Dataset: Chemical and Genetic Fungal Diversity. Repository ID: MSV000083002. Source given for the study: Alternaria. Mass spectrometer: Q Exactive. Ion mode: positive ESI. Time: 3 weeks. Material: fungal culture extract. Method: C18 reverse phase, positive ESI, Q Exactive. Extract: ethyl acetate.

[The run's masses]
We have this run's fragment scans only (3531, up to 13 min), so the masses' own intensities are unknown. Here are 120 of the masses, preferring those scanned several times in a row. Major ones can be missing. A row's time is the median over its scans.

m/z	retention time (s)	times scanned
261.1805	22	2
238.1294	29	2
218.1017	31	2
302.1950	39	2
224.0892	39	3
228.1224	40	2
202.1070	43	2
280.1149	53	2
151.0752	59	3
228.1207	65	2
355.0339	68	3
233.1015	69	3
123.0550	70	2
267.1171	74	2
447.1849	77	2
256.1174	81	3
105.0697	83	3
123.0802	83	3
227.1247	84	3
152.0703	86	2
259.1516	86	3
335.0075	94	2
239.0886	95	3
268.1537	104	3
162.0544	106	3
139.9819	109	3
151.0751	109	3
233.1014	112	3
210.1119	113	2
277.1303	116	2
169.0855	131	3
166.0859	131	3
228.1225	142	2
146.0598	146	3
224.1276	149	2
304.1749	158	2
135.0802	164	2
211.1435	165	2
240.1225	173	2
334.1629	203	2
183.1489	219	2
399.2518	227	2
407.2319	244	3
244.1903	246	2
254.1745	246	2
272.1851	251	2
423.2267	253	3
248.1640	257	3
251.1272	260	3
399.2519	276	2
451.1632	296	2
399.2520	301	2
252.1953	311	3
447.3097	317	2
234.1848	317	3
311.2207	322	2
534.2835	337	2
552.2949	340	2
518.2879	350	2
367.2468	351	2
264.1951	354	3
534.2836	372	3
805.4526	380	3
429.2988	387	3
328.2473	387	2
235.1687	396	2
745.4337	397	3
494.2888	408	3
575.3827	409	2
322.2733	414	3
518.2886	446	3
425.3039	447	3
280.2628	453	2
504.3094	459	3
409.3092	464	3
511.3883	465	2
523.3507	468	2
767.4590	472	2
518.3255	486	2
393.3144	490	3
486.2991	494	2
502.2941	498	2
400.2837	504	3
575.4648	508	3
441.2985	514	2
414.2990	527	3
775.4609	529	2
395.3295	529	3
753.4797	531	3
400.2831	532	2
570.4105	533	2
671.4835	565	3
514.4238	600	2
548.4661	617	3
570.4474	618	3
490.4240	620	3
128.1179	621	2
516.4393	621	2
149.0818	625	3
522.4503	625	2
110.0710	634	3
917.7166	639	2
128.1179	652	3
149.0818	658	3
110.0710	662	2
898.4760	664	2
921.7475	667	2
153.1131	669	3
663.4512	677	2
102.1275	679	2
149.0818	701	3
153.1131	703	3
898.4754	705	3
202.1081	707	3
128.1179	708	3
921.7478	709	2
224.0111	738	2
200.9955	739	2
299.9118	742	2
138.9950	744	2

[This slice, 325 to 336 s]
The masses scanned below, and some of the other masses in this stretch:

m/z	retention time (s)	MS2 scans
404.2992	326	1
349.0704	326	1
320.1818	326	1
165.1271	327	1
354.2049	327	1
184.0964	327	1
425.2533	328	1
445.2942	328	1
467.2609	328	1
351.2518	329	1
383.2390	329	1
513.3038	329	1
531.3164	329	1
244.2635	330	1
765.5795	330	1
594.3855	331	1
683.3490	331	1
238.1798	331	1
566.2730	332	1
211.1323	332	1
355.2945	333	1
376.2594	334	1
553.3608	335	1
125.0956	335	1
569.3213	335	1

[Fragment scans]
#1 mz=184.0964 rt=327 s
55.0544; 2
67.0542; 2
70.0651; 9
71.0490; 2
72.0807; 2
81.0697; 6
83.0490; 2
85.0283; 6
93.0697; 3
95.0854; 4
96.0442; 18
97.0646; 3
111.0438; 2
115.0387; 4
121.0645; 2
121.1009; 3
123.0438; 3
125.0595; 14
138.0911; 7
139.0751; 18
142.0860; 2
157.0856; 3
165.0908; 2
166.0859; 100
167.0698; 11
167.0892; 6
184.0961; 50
Ion C9H14NO3+, likely [M+H]+ of C9H13NO3; structure open. Estimated probability 0.80.
Candidates for C9H13NO3 [M+H]+, with the chance of each:
  3-Aipta, CC(=O)C1=C(O)C(C(C)C)NC1=O, p=16%
  not listed, p=84%
Peak formulas, by exact mass:
  70.0651 = C4H8N+
  81.0697 = C6H9+
  85.0283 = C4H5O2+ (loss of C5H9NO)
  95.0854 = C7H11+ (loss of C2H3NO3)
  96.0442 = C5H6NO+ (loss of C4H8O2)
  125.0595 = C7H9O2+ (loss of C2H5NO)
  138.0911 = C8H12NO+ (loss of CH2O2)
  139.0751 = C8H11O2+ (loss of CH3NO)
  166.0859 = C9H12NO2+ (loss of H2O)
  167.0698 = C9H11O3+ (loss of NH3)
  184.0961 = precursor

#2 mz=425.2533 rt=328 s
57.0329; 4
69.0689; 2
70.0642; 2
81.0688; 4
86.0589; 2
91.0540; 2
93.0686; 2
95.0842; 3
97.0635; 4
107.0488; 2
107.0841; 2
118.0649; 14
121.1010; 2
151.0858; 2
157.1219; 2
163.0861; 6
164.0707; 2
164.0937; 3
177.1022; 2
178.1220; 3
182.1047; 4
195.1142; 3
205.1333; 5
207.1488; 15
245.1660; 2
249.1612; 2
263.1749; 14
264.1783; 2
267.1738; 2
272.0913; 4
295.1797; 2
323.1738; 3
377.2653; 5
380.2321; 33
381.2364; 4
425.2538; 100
Precursor loses CH3NO to 380.2321. Low-mass fragments fit 157.1219 C9H17O2+, 151.0858 C8H11N2O+, 121.1010 C9H13+, 118.0649 C8H8N+, 107.0488 C7H7O+, 91.0540 C7H7+, 57.0329 C3H5O+. Tentative formulas, best first: C24H33N4O3+, score 0.43. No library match.

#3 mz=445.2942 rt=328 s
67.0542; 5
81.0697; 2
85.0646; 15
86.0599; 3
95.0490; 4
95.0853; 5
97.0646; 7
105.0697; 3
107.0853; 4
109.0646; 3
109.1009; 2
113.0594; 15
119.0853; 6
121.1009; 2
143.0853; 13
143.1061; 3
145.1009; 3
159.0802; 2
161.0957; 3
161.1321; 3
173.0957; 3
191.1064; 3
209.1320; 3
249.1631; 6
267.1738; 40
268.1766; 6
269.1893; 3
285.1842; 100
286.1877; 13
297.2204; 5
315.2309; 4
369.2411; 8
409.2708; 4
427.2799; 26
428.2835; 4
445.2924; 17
Ion formula C27H41O5+; adduct and structure open. Estimated probability 1.00.
Peak formulas, by exact mass:
  67.0542 = C5H7+
  85.0646 = C5H9O+
  95.0490 = C6H7O+
  95.0853 = C7H11+
  97.0646 = C6H9O+
  113.0594 = C6H9O2+
  119.0853 = C9H11+
  143.0853 = C11H11+
  267.1738 = C19H23O+
  285.1842 = C19H25O2+
  297.2204 = C21H29O+
  369.2411 = C24H33O3+ (loss of C3H8O2)
  445.2924 = precursor

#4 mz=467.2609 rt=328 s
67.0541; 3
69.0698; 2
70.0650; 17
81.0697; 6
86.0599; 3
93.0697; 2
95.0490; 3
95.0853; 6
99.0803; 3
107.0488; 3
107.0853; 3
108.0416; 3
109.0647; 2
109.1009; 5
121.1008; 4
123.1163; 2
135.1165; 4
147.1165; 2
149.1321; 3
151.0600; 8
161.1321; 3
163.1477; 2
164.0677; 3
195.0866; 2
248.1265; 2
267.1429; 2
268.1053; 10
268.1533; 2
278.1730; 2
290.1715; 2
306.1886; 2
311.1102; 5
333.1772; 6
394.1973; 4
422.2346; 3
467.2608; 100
Low-mass fragments fit 163.1477 C12H19+, 161.1321 C12H17+, 151.0600 C5H11O5+, 149.1321 C11H17+, 147.1165 C11H15+, 135.1165 C10H15+, 123.1163 C9H15+, 121.1008 C9H13+, 109.1009 C8H13+, 109.0647 C7H9O+, 107.0853 C8H11+, 107.0488 C7H7O+, 99.0803 C6H11O+, 95.0853 C7H11+, 95.0490 C6H7O+, 93.0697 C7H9+, 86.0599 C4H8NO+, 81.0697 C6H9+, 70.0650 C4H8N+, 69.0698 C5H9+, 67.0541 C5H7+. No confident formula. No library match.

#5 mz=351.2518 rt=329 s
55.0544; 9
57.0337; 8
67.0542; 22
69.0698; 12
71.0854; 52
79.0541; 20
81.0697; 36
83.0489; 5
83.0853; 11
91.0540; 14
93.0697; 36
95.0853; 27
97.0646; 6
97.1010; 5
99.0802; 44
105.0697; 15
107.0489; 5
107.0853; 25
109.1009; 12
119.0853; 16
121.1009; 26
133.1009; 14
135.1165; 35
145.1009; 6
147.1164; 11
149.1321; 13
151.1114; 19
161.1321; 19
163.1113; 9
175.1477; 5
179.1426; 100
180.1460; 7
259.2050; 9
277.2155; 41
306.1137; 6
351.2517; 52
Ion formula C21H35O4+; adduct and structure open. Estimated probability 1.00.
Peak formulas, by exact mass:
  55.0544 = C4H7+
  57.0337 = C3H5O+
  67.0542 = C5H7+
  69.0698 = C5H9+
  71.0854 = C5H11+
  79.0541 = C6H7+
  81.0697 = C6H9+
  83.0489 = C5H7O+
  83.0853 = C6H11+
  91.0540 = C7H7+
  93.0697 = C7H9+
  95.0853 = C7H11+
  97.0646 = C6H9O+
  97.1010 = C7H13+
  99.0802 = C6H11O+
  105.0697 = C8H9+
  107.0489 = C7H7O+
  107.0853 = C8H11+
  109.1009 = C8H13+
  119.0853 = C9H11+
  121.1009 = C9H13+
  133.1009 = C10H13+
  135.1165 = C10H15+
  145.1009 = C11H13+
  147.1164 = C11H15+
  149.1321 = C11H17+
  151.1114 = C10H15O+
  161.1321 = C12H17+
  163.1113 = C11H15O+
  175.1477 = C13H19+
  179.1426 = C12H19O+
  259.2050 = C18H27O+ (loss of C3H8O3)
  277.2155 = C18H29O2+ (loss of C3H6O2)
  351.2517 = precursor

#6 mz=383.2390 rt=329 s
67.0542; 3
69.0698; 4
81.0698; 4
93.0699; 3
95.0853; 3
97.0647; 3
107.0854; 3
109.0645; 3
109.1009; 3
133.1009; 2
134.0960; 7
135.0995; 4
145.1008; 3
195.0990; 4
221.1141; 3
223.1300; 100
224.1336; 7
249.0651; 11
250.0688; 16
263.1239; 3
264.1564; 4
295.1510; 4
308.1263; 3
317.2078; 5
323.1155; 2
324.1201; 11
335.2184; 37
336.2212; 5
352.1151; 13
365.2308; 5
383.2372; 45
Ion C19H36NaO6+, likely [M+Na]+ of C19H36O6; structure open. A better scan would help confirm this. Estimated probability 0.84.
Peak formulas, by exact mass:
  81.0698 = C6H9+
  223.1300 = C11H20NaO3+
  335.2184 = C18H32NaO4+ (loss of CH4O2)
  383.2372 = precursor

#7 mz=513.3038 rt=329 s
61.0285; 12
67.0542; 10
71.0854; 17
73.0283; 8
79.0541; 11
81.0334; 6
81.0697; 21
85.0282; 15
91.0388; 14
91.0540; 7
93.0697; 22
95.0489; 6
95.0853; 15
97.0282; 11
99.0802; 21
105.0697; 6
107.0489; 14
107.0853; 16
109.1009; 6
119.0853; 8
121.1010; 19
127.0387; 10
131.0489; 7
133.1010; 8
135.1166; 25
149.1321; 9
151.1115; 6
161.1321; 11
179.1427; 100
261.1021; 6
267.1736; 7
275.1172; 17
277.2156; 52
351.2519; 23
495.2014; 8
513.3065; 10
Tentatively the lipid MGMG 18:3;O (C27H46O10, [M+H-H2O]+). Estimated probability 0.71.
Peak formulas, by exact mass:
  61.0285 = C2H5O2+
  67.0542 = C5H7+
  71.0854 = C5H11+
  73.0283 = C3H5O2+
  79.0541 = C6H7+
  81.0334 = C5H5O+
  81.0697 = C6H9+
  85.0282 = C4H5O2+
  91.0388 = C3H7O3+
  91.0540 = C7H7+
  93.0697 = C7H9+
  95.0489 = C6H7O+
  95.0853 = C7H11+
  97.0282 = C5H5O2+
  99.0802 = C6H11O+
  105.0697 = C8H9+
  107.0489 = C7H7O+
  107.0853 = C8H11+
  109.1009 = C8H13+
  119.0853 = C9H11+
  121.1010 = C9H13+
  127.0387 = C6H7O3+
  131.0489 = C9H7O+
  133.1010 = C10H13+
  135.1166 = C10H15+
  149.1321 = C11H17+
  151.1115 = C10H15O+
  161.1321 = C12H17+
  179.1427 = C12H19O+
  267.1736 = C19H23O+
  277.2156 = C18H29O2+
  351.2519 = C21H35O4+
  513.3065 = precursor

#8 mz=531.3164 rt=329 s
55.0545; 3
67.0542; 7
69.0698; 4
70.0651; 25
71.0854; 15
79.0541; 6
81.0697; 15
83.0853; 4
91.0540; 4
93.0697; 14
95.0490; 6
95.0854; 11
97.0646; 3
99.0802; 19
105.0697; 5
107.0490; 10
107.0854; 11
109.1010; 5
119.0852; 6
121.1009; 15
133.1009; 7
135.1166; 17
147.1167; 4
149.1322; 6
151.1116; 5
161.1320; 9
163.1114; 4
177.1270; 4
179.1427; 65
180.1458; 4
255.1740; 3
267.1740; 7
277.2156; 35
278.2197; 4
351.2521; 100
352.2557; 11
Elutes with scan 7, and together they fit one molecule, C27H46O10, as [M+H-H2O]+ there and [M+H]+ here. From this scan alone: Low-mass fragments fit 161.1320 C12H17+, 149.1322 C11H17+, 135.1166 C10H15+, 133.1009 C10H13+, 121.1009 C9H13+, 119.0852 C9H11+, 107.0854 C8H11+, 107.0490 C7H7O+, 105.0697 C8H9+, 99.0802 C6H11O+, 95.0854 C7H11+, 95.0490 C6H7O+, 93.0697 C7H9+, 81.0697 C6H9+, 79.0541 C6H7+, 71.0854 C5H11+, 70.0651 C4H8N+, 67.0542 C5H7+. Tentative formulas, best first: C28H43N4O6+, score 0.37. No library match.

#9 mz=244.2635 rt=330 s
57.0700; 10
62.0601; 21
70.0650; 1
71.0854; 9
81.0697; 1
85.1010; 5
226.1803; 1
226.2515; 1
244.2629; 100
Ion C15H34NO+, likely [M+H]+ of C15H33NO; structure open. Estimated probability 0.99.
Candidates for C15H33NO [M+H]+, with the chance of each:
  2-(tridecan-2-ylamino)ethanol, CCCCCCCCCCCC(C)NCCO, p=16%
  not listed, p=84%
Peak formulas, by exact mass:
  57.0700 = C4H9+
  62.0601 = C2H8NO+
  70.0650 = C4H8N+
  71.0854 = C5H11+
  85.1010 = C6H13+
  244.2629 = precursor

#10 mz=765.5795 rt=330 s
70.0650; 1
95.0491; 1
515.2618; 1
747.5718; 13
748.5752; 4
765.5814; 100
Low-mass fragments fit 95.0491 C6H7O+, 70.0650 C4H8N+. No confident formula. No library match.

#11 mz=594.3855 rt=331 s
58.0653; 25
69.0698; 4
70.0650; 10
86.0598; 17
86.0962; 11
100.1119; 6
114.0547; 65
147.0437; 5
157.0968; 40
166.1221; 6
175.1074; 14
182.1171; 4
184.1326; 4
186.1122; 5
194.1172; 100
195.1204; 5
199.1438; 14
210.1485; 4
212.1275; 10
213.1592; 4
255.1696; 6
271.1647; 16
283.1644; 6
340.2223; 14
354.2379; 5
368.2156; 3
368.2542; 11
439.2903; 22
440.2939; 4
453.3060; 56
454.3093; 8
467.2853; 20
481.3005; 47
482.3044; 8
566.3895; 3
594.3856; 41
Ion C30H52N5O7+, likely [M+H]+ of C30H51N5O7; structure open. Estimated probability 0.97.
Candidates for C30H51N5O7 [M+H]+, with the chance of each:
  Destruxin B, CCC(C)C1N=C(O)C2CCCN2C(=O)C(CC(C)C)OC(=O)CCN=C(O)C(C)N(C)C(=O)C(C(C)C)N(C)C1=O, p=10%
  Bursaphelocide-B, CCC(C)C1N=C(O)C2CCCN2C(=O)C(C(C)CC)OC(=O)CCN=C(O)C(C)N(C)C(=O)C(C(C)C)N(C)C1=O, p=5%
  not listed, p=85%
Peak formulas, by exact mass:
  58.0653 = C3H8N+
  70.0650 = C4H8N+
  86.0598 = C4H8NO+
  86.0962 = C5H12N+
  100.1119 = C6H14N+
  114.0547 = C5H8NO2+
  147.0437 = C9H7O2+
  157.0968 = C7H13N2O2+
  166.1221 = C10H16NO+
  175.1074 = C7H15N2O3+
  182.1171 = C10H16NO2+
  186.1122 = C9H16NO3+
  194.1172 = C11H16NO2+
  199.1438 = C10H19N2O2+
  212.1275 = C11H18NO3+
  255.1696 = C13H23N2O3+
  271.1647 = C13H23N2O4+
  283.1644 = C14H23N2O4+
  340.2223 = C17H30N3O4+
  354.2379 = C18H32N3O4+
  368.2542 = C19H34N3O4+
  439.2903 = C22H39N4O5+
  453.3060 = C23H41N4O5+
  467.2853 = C23H39N4O6+
  481.3005 = C24H41N4O6+
  594.3856 = precursor

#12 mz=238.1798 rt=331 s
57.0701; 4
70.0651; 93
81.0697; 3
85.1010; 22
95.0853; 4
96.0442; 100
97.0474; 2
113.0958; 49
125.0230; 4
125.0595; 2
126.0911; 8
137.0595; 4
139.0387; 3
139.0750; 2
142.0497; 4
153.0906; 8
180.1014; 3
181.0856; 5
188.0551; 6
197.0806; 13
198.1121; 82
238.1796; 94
Low-mass fragments fit 126.0911 C7H12NO+, 113.0958 C7H13O+, 96.0442 C5H6NO+, 85.1010 C6H13+, 70.0651 C4H8N+. No confident formula. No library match.

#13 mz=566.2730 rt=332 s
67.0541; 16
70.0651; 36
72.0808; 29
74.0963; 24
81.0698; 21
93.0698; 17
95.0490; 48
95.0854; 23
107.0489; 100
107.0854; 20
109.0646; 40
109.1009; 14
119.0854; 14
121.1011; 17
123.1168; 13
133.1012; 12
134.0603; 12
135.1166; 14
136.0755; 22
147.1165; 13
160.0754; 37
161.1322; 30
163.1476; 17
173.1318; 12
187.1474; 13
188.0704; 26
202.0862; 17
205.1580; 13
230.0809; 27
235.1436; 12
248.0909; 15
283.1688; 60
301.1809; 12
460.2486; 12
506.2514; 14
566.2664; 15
Best ion formula, uncertain: C32H40NO8+. Estimated probability 0.59.
Peak formulas, by exact mass:
  67.0541 = C5H7+
  70.0651 = C4H8N+
  72.0808 = C4H10N+
  74.0963 = C4H12N+
  81.0698 = C6H9+
  93.0698 = C7H9+
  95.0490 = C6H7O+
  95.0854 = C7H11+
  107.0489 = C7H7O+
  107.0854 = C8H11+
  109.0646 = C7H9O+
  109.1009 = C8H13+
  119.0854 = C9H11+
  121.1011 = C9H13+
  123.1168 = C9H15+
  133.1012 = C10H13+
  134.0603 = C8H8NO+
  135.1166 = C10H15+
  136.0755 = C8H10NO+
  147.1165 = C11H15+
  160.0754 = C10H10NO+
  161.1322 = C12H17+
  163.1476 = C12H19+
  173.1318 = C13H17+
  187.1474 = C14H19+
  188.0704 = C11H10NO2+
  202.0862 = C12H12NO2+
  205.1580 = C14H21O+
  230.0809 = C13H12NO3+
  248.0909 = C13H14NO4+
  283.1688 = C19H23O2+
  301.1809 = C22H23N+•
  460.2486 = C29H34NO4+
  506.2514 = C30H36NO6+ (loss of C2H4O2)

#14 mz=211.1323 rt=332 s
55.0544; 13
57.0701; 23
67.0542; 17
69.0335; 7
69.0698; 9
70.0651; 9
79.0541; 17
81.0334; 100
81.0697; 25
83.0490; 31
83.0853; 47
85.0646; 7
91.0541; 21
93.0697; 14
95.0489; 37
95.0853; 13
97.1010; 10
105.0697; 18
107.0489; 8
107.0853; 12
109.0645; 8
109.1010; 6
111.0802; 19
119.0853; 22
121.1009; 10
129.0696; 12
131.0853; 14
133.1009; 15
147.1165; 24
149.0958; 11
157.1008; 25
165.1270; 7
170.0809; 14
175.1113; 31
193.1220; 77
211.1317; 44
Ion formula C12H19O3+; adduct and structure open. Estimated probability 1.00.
Peak formulas, by exact mass:
  55.0544 = C4H7+
  57.0701 = C4H9+
  67.0542 = C5H7+
  69.0335 = C4H5O+
  69.0698 = C5H9+
  79.0541 = C6H7+
  81.0334 = C5H5O+
  81.0697 = C6H9+
  83.0490 = C5H7O+
  83.0853 = C6H11+
  85.0646 = C5H9O+
  91.0541 = C7H7+
  93.0697 = C7H9+
  95.0489 = C6H7O+
  95.0853 = C7H11+
  97.1010 = C7H13+
  105.0697 = C8H9+
  107.0489 = C7H7O+
  107.0853 = C8H11+
  109.0645 = C7H9O+
  109.1010 = C8H13+
  111.0802 = C7H11O+
  119.0853 = C9H11+ (loss of C3H8O3)
  121.1009 = C9H13+ (loss of C3H6O3)
  129.0696 = C10H9+
  131.0853 = C10H11+
  133.1009 = C10H13+ (loss of C2H6O3)
  147.1165 = C11H15+ (loss of CH2O2 + H2O)
  149.0958 = C10H13O+ (loss of C2H6O2)
  157.1008 = C12H13+ (loss of 3 H2O)
  165.1270 = C11H17O+ (loss of CH2O2)
  175.1113 = C12H15O+ (loss of 2 H2O)
  193.1220 = C12H17O2+ (loss of H2O)
  211.1317 = precursor

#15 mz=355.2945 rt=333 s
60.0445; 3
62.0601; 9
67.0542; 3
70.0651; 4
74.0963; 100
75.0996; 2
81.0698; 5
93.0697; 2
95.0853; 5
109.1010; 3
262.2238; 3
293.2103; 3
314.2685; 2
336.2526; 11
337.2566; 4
Ion C20H39N2O3+, likely [M+H]+ of C20H38N2O3; structure open. Estimated probability 0.83.
Candidates for C20H38N2O3 [M+H]+, with the chance of each:
  methyl (Z)-14-(butylcarbamoylamino)tetradec-8-enoate, CCCCNC(=O)NCCCCCC=CCCCCCCC(=O)OC, p=38%
  N'-(2-hydroxyethyl)octadec-9-enediamide, NC(=O)CCCCCCCC=CCCCCCCCC(=O)NCCO, p=4%
  not listed, p=58%
Peak formulas, by exact mass:
  62.0601 = C2H8NO+
  74.0963 = C4H12N+
  81.0698 = C6H9+
  95.0853 = C7H11+

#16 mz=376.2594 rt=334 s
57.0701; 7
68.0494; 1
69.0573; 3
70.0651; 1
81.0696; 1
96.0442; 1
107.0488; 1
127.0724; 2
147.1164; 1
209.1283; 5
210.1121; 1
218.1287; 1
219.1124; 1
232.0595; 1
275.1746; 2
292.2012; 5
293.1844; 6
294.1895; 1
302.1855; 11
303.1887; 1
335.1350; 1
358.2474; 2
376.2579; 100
[M+H]+ of C21H33N3O3, probably CC(C)(C)C(=O)Nc1cc(NC(=O)C(C)(C)C)cc(NC(=O)C(C)(C)C)c1. Estimated probability 0.74.
Candidates for C21H33N3O3 [M+H]+, with the chance of each:
  CC(C)(C)C(=O)Nc1cc(NC(=O)C(C)(C)C)cc(NC(=O)C(C)(C)C)c1, p=74%
  not listed, p=26%
Peak formulas, by exact mass:
  57.0701 = C4H9+ (piece *C(C)(C)C)
  68.0494 = C4H6N+
  70.0651 = C4H8N+
  81.0696 = C6H9+
  96.0442 = C5H6NO+
  107.0488 = C7H7O+
  147.1164 = C11H15+
  209.1283 = C11H17N2O2+
  210.1121 = C11H16NO3+
  218.1287 = C12H16N3O+
  219.1124 = C12H15N2O2+
  275.1746 = C16H23N2O2+ (piece *c1cc(NC(=O)C(C)(C)C)cc(NC(=O)C(C)(C)C)c1)
  292.2012 = C16H26N3O2+ (piece *Nc1cc(NC(=O)C(C)(C)C)cc(NC(=O)C(C)(C)C)c1)
  293.1844 = C16H25N2O3+ (loss of C5H9N)
  302.1855 = C17H24N3O2+ (loss of C4H10O)
  358.2474 = C21H32N3O2+ (loss of H2O)
  376.2579 = precursor

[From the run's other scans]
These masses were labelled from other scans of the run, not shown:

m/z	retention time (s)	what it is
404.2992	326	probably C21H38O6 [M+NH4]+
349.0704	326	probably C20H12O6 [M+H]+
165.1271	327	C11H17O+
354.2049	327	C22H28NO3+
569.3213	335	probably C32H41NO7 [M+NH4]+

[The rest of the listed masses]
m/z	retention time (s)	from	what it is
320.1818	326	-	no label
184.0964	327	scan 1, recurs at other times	probably C9H13NO3 [M+H]+ (perhaps background, or a peak's tail)
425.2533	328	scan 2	no label
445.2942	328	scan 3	C27H41O5+
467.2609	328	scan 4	no label
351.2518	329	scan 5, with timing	probably [M+H-2H2O]+ of the molecule that gives 404.2992 (C21H38O6)
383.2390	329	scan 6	probably C19H36O6 [M+Na]+
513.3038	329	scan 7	tentatively MGMG 18:3;O, C27H46O10 [M+H-H2O]+
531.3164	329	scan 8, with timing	probably [M+H]+ of the molecule that gives 513.3038 (tentatively MGMG 18:3;O)
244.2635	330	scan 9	probably C15H33NO [M+H]+
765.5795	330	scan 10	no label
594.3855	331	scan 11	probably C30H51N5O7 [M+H]+
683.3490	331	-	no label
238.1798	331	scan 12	no label
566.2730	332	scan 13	tentatively C32H40NO8+
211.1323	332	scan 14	C12H19O3+
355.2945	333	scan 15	probably C20H38N2O3 [M+H]+
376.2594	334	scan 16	likely CC(C)(C)C(=O)Nc1cc(NC(=O)C(C)(C)C)cc(NC(=O)C(C)(C)C)c1, C21H33N3O3 [M+H]+, usually a lab contaminant
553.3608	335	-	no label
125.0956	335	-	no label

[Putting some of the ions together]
- At 326 s, 2 masses probably come from one molecule, C21H38O6: 404.2992 [M+NH4]+ and 351.2518 [M+H-2H2O]+.
- At 329 s, 2 masses probably come from one molecule, tentatively MGMG 18:3;O (C27H46O10): 513.3038 [M+H-H2O]+ and 531.3164 [M+H]+.